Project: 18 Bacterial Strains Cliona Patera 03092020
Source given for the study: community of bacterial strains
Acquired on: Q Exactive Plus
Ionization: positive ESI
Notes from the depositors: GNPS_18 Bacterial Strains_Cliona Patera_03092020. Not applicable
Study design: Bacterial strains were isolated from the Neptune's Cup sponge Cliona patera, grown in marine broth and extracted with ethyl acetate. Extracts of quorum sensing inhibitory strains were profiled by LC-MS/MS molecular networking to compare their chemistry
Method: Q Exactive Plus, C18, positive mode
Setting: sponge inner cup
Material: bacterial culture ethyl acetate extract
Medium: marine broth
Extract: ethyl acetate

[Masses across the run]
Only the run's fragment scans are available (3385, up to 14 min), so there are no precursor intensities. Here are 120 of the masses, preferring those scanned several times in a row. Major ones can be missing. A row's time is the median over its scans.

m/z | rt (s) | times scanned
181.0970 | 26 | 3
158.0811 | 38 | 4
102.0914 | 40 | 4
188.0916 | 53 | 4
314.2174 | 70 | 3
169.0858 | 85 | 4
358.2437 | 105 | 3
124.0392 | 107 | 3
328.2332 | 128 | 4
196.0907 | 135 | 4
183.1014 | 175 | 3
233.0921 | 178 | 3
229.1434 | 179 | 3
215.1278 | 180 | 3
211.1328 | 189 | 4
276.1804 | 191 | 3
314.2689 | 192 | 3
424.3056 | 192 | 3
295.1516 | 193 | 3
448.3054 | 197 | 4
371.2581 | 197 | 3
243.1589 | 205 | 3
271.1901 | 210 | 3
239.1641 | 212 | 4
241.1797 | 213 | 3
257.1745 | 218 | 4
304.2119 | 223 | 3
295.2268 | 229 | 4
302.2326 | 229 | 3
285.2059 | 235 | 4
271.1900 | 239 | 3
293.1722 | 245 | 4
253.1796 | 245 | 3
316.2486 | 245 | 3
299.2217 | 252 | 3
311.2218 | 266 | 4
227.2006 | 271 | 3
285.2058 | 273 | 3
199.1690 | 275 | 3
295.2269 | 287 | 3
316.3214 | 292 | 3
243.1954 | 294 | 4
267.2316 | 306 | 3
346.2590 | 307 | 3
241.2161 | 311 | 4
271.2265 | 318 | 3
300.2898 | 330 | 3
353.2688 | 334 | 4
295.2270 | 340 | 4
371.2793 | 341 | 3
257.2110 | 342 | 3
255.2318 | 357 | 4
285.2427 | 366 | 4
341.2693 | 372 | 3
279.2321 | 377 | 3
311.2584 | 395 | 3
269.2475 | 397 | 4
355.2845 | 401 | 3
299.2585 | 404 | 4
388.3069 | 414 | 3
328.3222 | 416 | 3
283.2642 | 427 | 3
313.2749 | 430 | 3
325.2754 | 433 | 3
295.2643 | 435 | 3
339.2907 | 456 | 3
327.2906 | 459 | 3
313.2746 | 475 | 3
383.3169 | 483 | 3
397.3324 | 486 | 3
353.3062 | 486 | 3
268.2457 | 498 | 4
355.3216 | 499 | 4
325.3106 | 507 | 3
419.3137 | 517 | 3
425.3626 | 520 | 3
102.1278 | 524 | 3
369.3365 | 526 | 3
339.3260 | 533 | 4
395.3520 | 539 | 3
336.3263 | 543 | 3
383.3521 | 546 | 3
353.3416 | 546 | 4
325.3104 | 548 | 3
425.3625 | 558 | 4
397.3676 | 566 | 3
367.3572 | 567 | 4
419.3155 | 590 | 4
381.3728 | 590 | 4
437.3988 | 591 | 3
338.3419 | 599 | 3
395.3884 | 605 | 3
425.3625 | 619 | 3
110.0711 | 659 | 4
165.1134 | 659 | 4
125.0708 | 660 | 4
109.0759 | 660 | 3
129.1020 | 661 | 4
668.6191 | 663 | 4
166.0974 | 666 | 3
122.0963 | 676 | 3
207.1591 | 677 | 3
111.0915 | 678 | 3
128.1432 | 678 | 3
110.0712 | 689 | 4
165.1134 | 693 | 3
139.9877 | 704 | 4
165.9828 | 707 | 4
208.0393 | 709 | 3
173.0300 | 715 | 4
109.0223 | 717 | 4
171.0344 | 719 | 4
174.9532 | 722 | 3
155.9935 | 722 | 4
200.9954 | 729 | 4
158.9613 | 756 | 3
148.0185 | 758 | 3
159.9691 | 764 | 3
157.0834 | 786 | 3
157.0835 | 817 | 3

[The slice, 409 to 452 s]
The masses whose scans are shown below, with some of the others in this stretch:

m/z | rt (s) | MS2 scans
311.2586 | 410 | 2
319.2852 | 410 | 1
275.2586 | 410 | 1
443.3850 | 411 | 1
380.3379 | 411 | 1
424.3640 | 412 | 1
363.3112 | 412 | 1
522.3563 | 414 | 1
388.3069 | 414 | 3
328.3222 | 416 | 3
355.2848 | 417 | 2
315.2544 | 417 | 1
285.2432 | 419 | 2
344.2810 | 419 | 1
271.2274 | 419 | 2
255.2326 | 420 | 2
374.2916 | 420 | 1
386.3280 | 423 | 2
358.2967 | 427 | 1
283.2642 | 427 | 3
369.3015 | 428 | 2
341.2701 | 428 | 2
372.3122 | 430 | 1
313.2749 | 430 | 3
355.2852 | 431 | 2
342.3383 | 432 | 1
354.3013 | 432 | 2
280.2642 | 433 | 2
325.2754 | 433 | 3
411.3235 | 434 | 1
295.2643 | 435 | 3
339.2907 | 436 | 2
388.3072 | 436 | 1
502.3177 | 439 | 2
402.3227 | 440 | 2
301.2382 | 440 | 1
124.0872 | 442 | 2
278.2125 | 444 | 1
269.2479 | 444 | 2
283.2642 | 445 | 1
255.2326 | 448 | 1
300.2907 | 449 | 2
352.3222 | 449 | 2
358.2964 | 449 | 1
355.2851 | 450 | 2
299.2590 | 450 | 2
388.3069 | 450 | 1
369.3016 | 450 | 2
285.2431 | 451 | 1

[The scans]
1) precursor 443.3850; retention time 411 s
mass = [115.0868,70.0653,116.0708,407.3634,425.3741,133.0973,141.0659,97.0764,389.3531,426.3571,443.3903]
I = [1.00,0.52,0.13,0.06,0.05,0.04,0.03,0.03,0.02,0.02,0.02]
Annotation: Peaks explained: 425.3741 C25H49N2O3+, 407.3634 C25H47N2O2+, 133.0973 C5H13N2O2+, 116.0708 C5H10NO2+, 115.0868 C5H11N2O+, 70.0653 C4H8N+. C25H51N2O4+; most likely C25H50N2O4 as [M+H]+. No structure assigned. Estimated probability 1.00. Likely class: Carboxylic acids and derivatives.
Structure candidates for C25H50N2O4 [M+H]+, most likely first: CCCCCCCCCCCCCCCCCC(O)CC(=O)NC(CCCN)C(=O)O (in silico), p=20% | not listed, p=80%

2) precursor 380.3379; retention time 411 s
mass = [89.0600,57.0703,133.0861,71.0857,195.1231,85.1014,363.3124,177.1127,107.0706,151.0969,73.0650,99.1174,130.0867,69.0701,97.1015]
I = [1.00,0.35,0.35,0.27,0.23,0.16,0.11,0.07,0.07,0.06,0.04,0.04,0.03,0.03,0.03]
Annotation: Assigned product ions: 195.1231 C8H19O5+, 85.1014 C6H13+, 71.0857 C5H11+, 57.0703 C4H9+. [M+NH4]+ of C20H42O5; probably 3,6,9,12-Tetraoxatetracosan-1-ol, CCCCCCCCCCCCOCCOCCOCCOCCO or a near isomer. Estimated probability 0.81.

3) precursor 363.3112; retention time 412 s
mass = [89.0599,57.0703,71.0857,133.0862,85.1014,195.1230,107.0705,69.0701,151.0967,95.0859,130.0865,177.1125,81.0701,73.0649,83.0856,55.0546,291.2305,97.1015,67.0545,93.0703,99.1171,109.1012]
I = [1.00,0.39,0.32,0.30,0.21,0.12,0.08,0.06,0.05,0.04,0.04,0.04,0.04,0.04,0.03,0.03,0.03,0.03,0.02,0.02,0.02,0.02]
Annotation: Elutes with scan 2, and the two masses fit one molecule, C20H42O5, as [M+NH4]+ there and [M+H]+ here. Assigned product ions: 195.1230 C8H19O5+, 85.1014 C6H13+, 71.0857 C5H11+, 57.0703 C4H9+. Formula C20H42O5, ion [M+H]+. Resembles 3,6,9,12-Tetraoxatetracosan-1-ol (CCCCCCCCCCCCOCCOCCOCCOCCO) but not peak for peak; possibly an isomer. The spectrum does not place double bonds or branches.

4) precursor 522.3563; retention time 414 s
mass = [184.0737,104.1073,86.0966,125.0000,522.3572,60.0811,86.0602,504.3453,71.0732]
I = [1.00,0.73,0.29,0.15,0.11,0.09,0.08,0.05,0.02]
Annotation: Lipid: LPC 18:1 (C26H52NO7P, [M+H]+).

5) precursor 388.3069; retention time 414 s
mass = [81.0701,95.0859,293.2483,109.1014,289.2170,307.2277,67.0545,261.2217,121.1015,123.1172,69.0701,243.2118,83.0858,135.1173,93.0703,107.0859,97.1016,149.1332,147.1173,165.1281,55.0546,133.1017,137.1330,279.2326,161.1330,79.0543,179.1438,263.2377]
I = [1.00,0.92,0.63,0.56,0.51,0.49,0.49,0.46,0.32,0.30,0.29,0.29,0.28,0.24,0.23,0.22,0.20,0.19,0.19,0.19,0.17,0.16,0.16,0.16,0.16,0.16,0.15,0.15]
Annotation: Peaks explained: 307.2277 C19H31O3+, 293.2483 C19H33O2+, 289.2170 C19H29O2+, 109.1014 C8H13+, 95.0859 C7H11+, 81.0701 C6H9+. C21H42NO5+; most likely C21H38O5 as [M+NH4]+. No structure assigned. Estimated probability 0.98.

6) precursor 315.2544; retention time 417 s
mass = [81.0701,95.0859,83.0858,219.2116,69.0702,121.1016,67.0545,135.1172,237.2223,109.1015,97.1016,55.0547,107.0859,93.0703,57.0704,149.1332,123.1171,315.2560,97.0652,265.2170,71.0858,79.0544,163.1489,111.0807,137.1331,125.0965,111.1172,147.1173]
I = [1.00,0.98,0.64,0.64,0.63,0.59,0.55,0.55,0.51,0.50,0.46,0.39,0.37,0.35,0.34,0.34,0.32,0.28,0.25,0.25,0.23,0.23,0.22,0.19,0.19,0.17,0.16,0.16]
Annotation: Fragment formulas: 219.2116 C16H27+, 95.0859 C7H11+, 83.0858 C6H11+, 81.0701 C6H9+, 69.0702 C5H9+, 67.0545 C5H7+. C18H35O4+; most likely C18H34O4 as [M+H]+. No structure assigned. Estimated probability 0.96.

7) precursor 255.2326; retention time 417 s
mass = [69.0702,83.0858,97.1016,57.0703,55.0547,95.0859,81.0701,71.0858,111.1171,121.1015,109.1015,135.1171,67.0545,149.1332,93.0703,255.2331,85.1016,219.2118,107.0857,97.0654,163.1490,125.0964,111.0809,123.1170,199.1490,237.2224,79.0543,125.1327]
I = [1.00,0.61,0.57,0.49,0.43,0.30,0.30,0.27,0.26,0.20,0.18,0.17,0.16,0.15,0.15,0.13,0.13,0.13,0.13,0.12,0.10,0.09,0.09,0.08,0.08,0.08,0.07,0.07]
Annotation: Assigned product ions: 97.1016 C7H13+, 83.0858 C6H11+, 69.0702 C5H9+, 57.0703 C4H9+. Composition C16H31O2+; not identified further. Estimated probability 1.00. Likely class: Fatty Acyls.

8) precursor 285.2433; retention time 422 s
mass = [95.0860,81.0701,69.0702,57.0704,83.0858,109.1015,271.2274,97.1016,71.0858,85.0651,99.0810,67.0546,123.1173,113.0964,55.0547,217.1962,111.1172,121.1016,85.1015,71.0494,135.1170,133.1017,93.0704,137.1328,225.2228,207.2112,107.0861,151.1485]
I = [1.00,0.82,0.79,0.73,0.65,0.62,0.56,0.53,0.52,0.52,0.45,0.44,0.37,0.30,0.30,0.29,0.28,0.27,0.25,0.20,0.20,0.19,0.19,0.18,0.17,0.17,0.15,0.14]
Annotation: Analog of FA 18:2;O; mass difference -12.0000, -C. Ion C17H33O3+, neutral C17H32O3. Treat the relationship as a lead only.

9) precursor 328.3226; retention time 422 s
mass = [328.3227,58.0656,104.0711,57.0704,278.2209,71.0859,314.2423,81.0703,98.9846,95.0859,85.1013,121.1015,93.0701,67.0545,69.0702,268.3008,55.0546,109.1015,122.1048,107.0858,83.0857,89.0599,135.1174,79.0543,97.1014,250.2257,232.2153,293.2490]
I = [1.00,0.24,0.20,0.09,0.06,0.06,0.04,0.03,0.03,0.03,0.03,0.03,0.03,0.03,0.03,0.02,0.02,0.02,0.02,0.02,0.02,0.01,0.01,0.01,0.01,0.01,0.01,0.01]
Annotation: Composition C20H42NO2+; not identified further. Estimated probability 1.00.
Structure candidates for C20H41NO2 [M+H]+, most likely first: carboxymethyl-hexadecyl-dimethylazanium, CCCCCCCCCCCCCCCC[N+](C)(C)CC(=O)[O-], p=11% | not listed, p=89%

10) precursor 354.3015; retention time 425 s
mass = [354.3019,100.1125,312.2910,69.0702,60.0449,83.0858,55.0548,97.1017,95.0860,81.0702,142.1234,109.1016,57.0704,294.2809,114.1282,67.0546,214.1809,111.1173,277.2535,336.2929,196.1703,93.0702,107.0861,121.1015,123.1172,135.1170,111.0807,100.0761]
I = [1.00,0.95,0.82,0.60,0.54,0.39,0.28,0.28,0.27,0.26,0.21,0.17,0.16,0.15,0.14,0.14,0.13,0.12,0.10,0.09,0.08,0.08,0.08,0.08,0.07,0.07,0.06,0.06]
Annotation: Fragments: 312.2910 C19H38NO2+, 100.1125 C6H14N+. Composition C21H40NO3+; not identified further. Estimated probability 0.98.

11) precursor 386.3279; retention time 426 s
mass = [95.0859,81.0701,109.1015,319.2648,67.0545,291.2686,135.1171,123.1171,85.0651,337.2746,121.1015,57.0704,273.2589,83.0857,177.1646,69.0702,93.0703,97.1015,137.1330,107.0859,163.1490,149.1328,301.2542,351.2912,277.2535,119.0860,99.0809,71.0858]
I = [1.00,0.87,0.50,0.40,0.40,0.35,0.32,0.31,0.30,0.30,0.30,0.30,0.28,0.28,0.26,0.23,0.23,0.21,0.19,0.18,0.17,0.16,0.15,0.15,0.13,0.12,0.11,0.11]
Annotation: Assigned product ions: 109.1015 C8H13+, 95.0859 C7H11+, 81.0701 C6H9+. C22H44NO4+; most likely C22H40O4 as [M+NH4]+. No structure assigned. Estimated probability 0.95.

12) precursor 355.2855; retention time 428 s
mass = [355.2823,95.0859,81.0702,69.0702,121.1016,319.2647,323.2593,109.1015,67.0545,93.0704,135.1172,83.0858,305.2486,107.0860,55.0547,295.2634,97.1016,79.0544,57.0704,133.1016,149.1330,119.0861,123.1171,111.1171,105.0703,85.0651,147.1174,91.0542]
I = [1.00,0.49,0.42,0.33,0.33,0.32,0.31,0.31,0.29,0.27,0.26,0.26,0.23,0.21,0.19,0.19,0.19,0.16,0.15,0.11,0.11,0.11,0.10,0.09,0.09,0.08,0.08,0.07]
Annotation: Assigned product ions: 319.2647 C21H35O2+, 95.0859 C7H11+, 81.0702 C6H9+, 69.0702 C5H9+. C21H39O4+; most likely C21H38O4 as [M+H]+. No structure assigned. Estimated probability 0.91. Likely class: Fatty Acyls.

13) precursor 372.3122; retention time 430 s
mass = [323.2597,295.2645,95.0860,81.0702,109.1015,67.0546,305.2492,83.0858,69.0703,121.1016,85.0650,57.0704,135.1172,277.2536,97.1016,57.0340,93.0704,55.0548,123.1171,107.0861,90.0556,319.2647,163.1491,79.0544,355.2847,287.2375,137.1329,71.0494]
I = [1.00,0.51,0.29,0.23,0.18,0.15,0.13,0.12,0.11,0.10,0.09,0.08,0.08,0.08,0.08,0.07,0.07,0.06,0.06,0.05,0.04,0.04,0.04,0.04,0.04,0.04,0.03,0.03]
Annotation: Elutes with scan 12, and together they fit one molecule, C21H38O4, as [M+H]+ there and [M+NH4]+ here. So this ion is probably C21H42NO4+.

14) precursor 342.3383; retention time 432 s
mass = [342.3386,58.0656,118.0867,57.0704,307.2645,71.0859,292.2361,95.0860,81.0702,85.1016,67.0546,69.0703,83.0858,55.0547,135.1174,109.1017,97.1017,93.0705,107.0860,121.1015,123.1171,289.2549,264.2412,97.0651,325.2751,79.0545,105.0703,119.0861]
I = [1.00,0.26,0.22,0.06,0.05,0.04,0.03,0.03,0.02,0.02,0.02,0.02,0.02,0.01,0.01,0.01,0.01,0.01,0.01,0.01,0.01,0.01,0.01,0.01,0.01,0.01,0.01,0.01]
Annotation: Fragment formulas: 118.0867 C5H12NO2+, 95.0860 C7H11+, 81.0702 C6H9+, 71.0859 C5H11+, 58.0656 C3H8N+, 57.0704 C4H9+. Level 3: related to the [M+H]+ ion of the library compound, CCCCCCCCCCCCCCCCCC(=O)NC(C(=O)O)C(C)C, with -C2H2O (-42.0106 Da). So [M+H]+ of C21H43NO2. The link is tentative.

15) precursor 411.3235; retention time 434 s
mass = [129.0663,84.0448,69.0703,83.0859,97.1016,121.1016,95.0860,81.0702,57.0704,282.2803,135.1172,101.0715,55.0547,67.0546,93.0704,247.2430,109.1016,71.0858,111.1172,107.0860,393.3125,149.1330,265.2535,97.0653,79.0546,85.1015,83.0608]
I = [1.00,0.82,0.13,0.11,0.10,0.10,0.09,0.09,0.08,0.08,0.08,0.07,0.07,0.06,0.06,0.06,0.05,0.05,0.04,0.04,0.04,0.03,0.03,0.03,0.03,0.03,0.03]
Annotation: Fragment formulas: 129.0663 C5H9N2O2+, 84.0448 C4H6NO+. Formula only (level 4): ion C23H43N2O4+; adduct uncertain.

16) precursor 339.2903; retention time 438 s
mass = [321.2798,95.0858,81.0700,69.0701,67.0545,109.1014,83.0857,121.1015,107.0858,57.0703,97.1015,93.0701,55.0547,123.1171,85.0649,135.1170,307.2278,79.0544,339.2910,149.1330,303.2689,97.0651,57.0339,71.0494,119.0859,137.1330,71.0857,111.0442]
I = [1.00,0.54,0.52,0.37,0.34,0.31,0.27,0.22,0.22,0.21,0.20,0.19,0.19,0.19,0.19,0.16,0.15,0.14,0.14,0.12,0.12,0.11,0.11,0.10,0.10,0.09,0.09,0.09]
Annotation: Fragment formulas: 321.2798 C21H37O2+, 95.0858 C7H11+, 81.0700 C6H9+. Composition C21H39O3+; not identified further. Estimated probability 1.00. Likely class: Fatty Acyls.

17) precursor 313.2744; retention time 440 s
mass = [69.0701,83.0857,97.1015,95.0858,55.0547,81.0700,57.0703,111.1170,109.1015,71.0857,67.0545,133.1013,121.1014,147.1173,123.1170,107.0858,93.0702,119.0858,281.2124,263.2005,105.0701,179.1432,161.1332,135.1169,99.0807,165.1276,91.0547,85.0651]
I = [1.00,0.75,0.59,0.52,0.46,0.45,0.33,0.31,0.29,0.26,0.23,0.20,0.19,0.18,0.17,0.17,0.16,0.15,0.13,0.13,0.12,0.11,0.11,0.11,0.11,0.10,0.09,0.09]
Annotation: Fragments: 97.1015 C7H13+, 95.0858 C7H11+, 83.0857 C6H11+, 69.0701 C5H9+. Composition C19H37O3+; not identified further. Estimated probability 1.00.

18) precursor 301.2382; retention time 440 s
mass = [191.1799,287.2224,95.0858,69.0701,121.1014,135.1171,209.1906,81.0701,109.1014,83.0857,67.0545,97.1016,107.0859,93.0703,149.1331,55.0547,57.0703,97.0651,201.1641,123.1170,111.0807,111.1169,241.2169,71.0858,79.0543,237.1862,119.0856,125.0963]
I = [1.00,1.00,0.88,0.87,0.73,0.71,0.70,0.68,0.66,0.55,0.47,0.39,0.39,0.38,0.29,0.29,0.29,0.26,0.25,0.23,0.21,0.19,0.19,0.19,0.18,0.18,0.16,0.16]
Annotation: Fragments: 191.1799 C14H23+, 135.1171 C10H15+, 95.0858 C7H11+, 69.0701 C5H9+. Level 3: related to MG 16:1, with -C2H4 (-28.0313 Da). That gives C17H32O4 ([M+H]+). Suggests C2H4 fewer (chain two carbons shorter). The formula is firmer than the structure.

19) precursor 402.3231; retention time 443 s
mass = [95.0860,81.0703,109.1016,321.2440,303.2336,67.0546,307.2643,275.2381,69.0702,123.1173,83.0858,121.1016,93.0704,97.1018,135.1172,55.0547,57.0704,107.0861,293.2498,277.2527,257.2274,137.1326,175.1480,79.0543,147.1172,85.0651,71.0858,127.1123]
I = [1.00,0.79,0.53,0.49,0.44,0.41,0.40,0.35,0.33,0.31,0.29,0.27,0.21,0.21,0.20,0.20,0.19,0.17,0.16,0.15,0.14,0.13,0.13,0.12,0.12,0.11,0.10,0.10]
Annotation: Fragments: 109.1016 C8H13+, 95.0860 C7H11+, 81.0703 C6H9+. C22H44NO5+; most likely C22H40O5 as [M+NH4]+. No structure assigned. Estimated probability 0.94.

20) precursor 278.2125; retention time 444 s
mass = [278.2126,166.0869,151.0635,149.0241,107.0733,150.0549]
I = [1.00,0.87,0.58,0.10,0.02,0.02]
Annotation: Level 2: 2-Ethylhexyl 4-(dimethylamino)benzoate | C17H27NO2 | [M+H]+ | c1cc(C(=O)OCC(CC)CCCC)ccc1N(C)C Could also be Terbucarb (CNC(=O)Oc1c(C(C)(C)C)cc(C)cc1C(C)(C)C).

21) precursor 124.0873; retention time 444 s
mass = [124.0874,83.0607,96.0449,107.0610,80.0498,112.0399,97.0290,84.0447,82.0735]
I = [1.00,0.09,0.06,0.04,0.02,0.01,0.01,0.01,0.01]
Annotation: Fragment formulas: 107.0610 C6H7N2+, 83.0607 C4H7N2+, 80.0498 C5H6N+. Composition C6H10N3+; not identified further. Estimated probability 1.00. Likely class: Diazines.

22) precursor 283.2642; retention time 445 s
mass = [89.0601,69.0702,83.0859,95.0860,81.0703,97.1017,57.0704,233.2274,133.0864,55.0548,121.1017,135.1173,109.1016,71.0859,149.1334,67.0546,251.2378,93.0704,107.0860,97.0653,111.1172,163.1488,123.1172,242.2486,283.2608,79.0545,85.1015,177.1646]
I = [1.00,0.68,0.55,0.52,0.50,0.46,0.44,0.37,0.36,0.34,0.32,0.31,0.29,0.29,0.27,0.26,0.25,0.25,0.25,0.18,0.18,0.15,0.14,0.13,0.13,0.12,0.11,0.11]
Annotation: Peaks explained: 97.1017 C7H13+, 95.0860 C7H11+, 83.0859 C6H11+, 81.0703 C6H9+, 69.0702 C5H9+, 57.0704 C4H9+. C18H35O2+; most likely C18H34O2 as [M+H]+. No structure assigned. Estimated probability 0.80.

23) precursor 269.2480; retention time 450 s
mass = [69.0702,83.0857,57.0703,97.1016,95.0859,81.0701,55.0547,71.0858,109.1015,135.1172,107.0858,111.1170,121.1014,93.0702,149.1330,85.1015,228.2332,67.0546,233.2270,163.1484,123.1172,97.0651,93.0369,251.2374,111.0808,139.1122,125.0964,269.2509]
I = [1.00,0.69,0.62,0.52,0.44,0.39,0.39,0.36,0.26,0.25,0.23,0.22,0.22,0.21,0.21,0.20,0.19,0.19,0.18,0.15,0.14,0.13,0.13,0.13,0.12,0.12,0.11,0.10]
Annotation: Fragment formulas: 83.0857 C6H11+, 69.0702 C5H9+, 57.0703 C4H9+. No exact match. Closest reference: 16-hydroxypalmitic acid, O=C(O)CCCCCCCCCCCCCCCO ([M+H-H2O]+ 255.2319), shifted by +14.0157 (+CH2). That gives C17H33O2+. Probably one more CH2 (methylated form or homolog); the site is not known.

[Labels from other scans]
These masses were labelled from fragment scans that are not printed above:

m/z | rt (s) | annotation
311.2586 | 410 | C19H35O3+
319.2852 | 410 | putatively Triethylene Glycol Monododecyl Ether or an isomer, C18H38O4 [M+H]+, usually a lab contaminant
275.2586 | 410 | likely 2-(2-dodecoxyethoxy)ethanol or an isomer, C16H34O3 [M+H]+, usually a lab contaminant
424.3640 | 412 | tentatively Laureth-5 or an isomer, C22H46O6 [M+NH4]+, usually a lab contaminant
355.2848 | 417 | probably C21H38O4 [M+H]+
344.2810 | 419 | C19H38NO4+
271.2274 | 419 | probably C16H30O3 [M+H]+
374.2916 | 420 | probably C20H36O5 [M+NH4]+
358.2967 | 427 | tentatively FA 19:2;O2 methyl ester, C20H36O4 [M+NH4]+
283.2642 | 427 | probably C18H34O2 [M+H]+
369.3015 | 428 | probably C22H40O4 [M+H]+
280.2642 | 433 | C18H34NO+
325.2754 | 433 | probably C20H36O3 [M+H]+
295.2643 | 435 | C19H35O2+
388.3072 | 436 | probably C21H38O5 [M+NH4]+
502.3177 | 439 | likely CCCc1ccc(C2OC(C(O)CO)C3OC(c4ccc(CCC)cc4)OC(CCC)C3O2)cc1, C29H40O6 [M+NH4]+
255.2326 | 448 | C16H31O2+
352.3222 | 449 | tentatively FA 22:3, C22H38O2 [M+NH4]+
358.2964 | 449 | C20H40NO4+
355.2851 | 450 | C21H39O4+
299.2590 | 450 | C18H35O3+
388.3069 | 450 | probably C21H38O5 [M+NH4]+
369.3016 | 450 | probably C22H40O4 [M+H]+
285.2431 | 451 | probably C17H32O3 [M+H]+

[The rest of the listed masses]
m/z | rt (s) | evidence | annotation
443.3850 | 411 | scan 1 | probably C25H50N2O4 [M+H]+
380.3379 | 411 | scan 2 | likely 3,6,9,12-Tetraoxatetracosan-1-ol or an isomer, C20H42O5 [M+NH4]+, usually a lab contaminant
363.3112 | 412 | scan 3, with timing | probably [M+H]+ of the molecule that gives 380.3379 (likely 3,6,9,12-Tetraoxatetracosan-1-ol or an isomer), usually a lab contaminant
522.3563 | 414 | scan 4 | LPC 18:1, C26H52NO7P [M+H]+
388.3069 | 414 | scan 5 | probably C21H38O5 [M+NH4]+
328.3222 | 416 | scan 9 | C20H42NO2+
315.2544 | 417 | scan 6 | probably C18H34O4 [M+H]+
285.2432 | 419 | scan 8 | C17H33O3+
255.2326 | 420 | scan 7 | C16H31O2+
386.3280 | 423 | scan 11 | probably C22H40O4 [M+NH4]+
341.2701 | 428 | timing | probably [M+H]+ of the molecule that gives 358.2967 (tentatively FA 19:2;O2 methyl ester)
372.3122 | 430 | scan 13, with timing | probably [M+NH4]+ of the molecule that gives 355.2852 (C21H38O4)
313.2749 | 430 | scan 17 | C19H37O3+
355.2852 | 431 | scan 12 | probably C21H38O4 [M+H]+
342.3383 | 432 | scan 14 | probably C21H43NO2 [M+H]+
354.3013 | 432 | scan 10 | C21H40NO3+
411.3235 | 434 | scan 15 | C23H43N2O4+
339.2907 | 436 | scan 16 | C21H39O3+
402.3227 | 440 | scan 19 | probably C22H40O5 [M+NH4]+
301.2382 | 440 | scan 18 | probably C17H32O4 [M+H]+
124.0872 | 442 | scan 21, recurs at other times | C6H10N3+ (perhaps background, or a peak's tail)
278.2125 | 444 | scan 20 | putatively 2-Ethylhexyl 4-(dimethylamino)benzoate or an isomer, C17H27NO2 [M+H]+
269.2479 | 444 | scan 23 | C17H33O2+
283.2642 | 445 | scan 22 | probably C18H34O2 [M+H]+
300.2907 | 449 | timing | probably [M+NH4]+ of the molecule that gives 283.2642 (C18H34O2)

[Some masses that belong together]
- At 411 s, 2 masses probably come from one molecule, likely 3,6,9,12-Tetraoxatetracosan-1-ol or an isomer (C20H42O5), usually a lab contaminant: 380.3379 [M+NH4]+ and 363.3112 [M+H]+.
- At 427 s, 2 masses probably come from one molecule, tentatively FA 19:2;O2 methyl ester (C20H36O4): 358.2967 [M+NH4]+ and 341.2701 [M+H]+.
- At 431 s, 2 masses probably come from one molecule, C21H38O4: 355.2852 [M+H]+ and 372.3122 [M+NH4]+.
- At 445 s, 2 masses probably come from one molecule, C18H34O2: 283.2642 [M+H]+ and 300.2907 [M+NH4]+.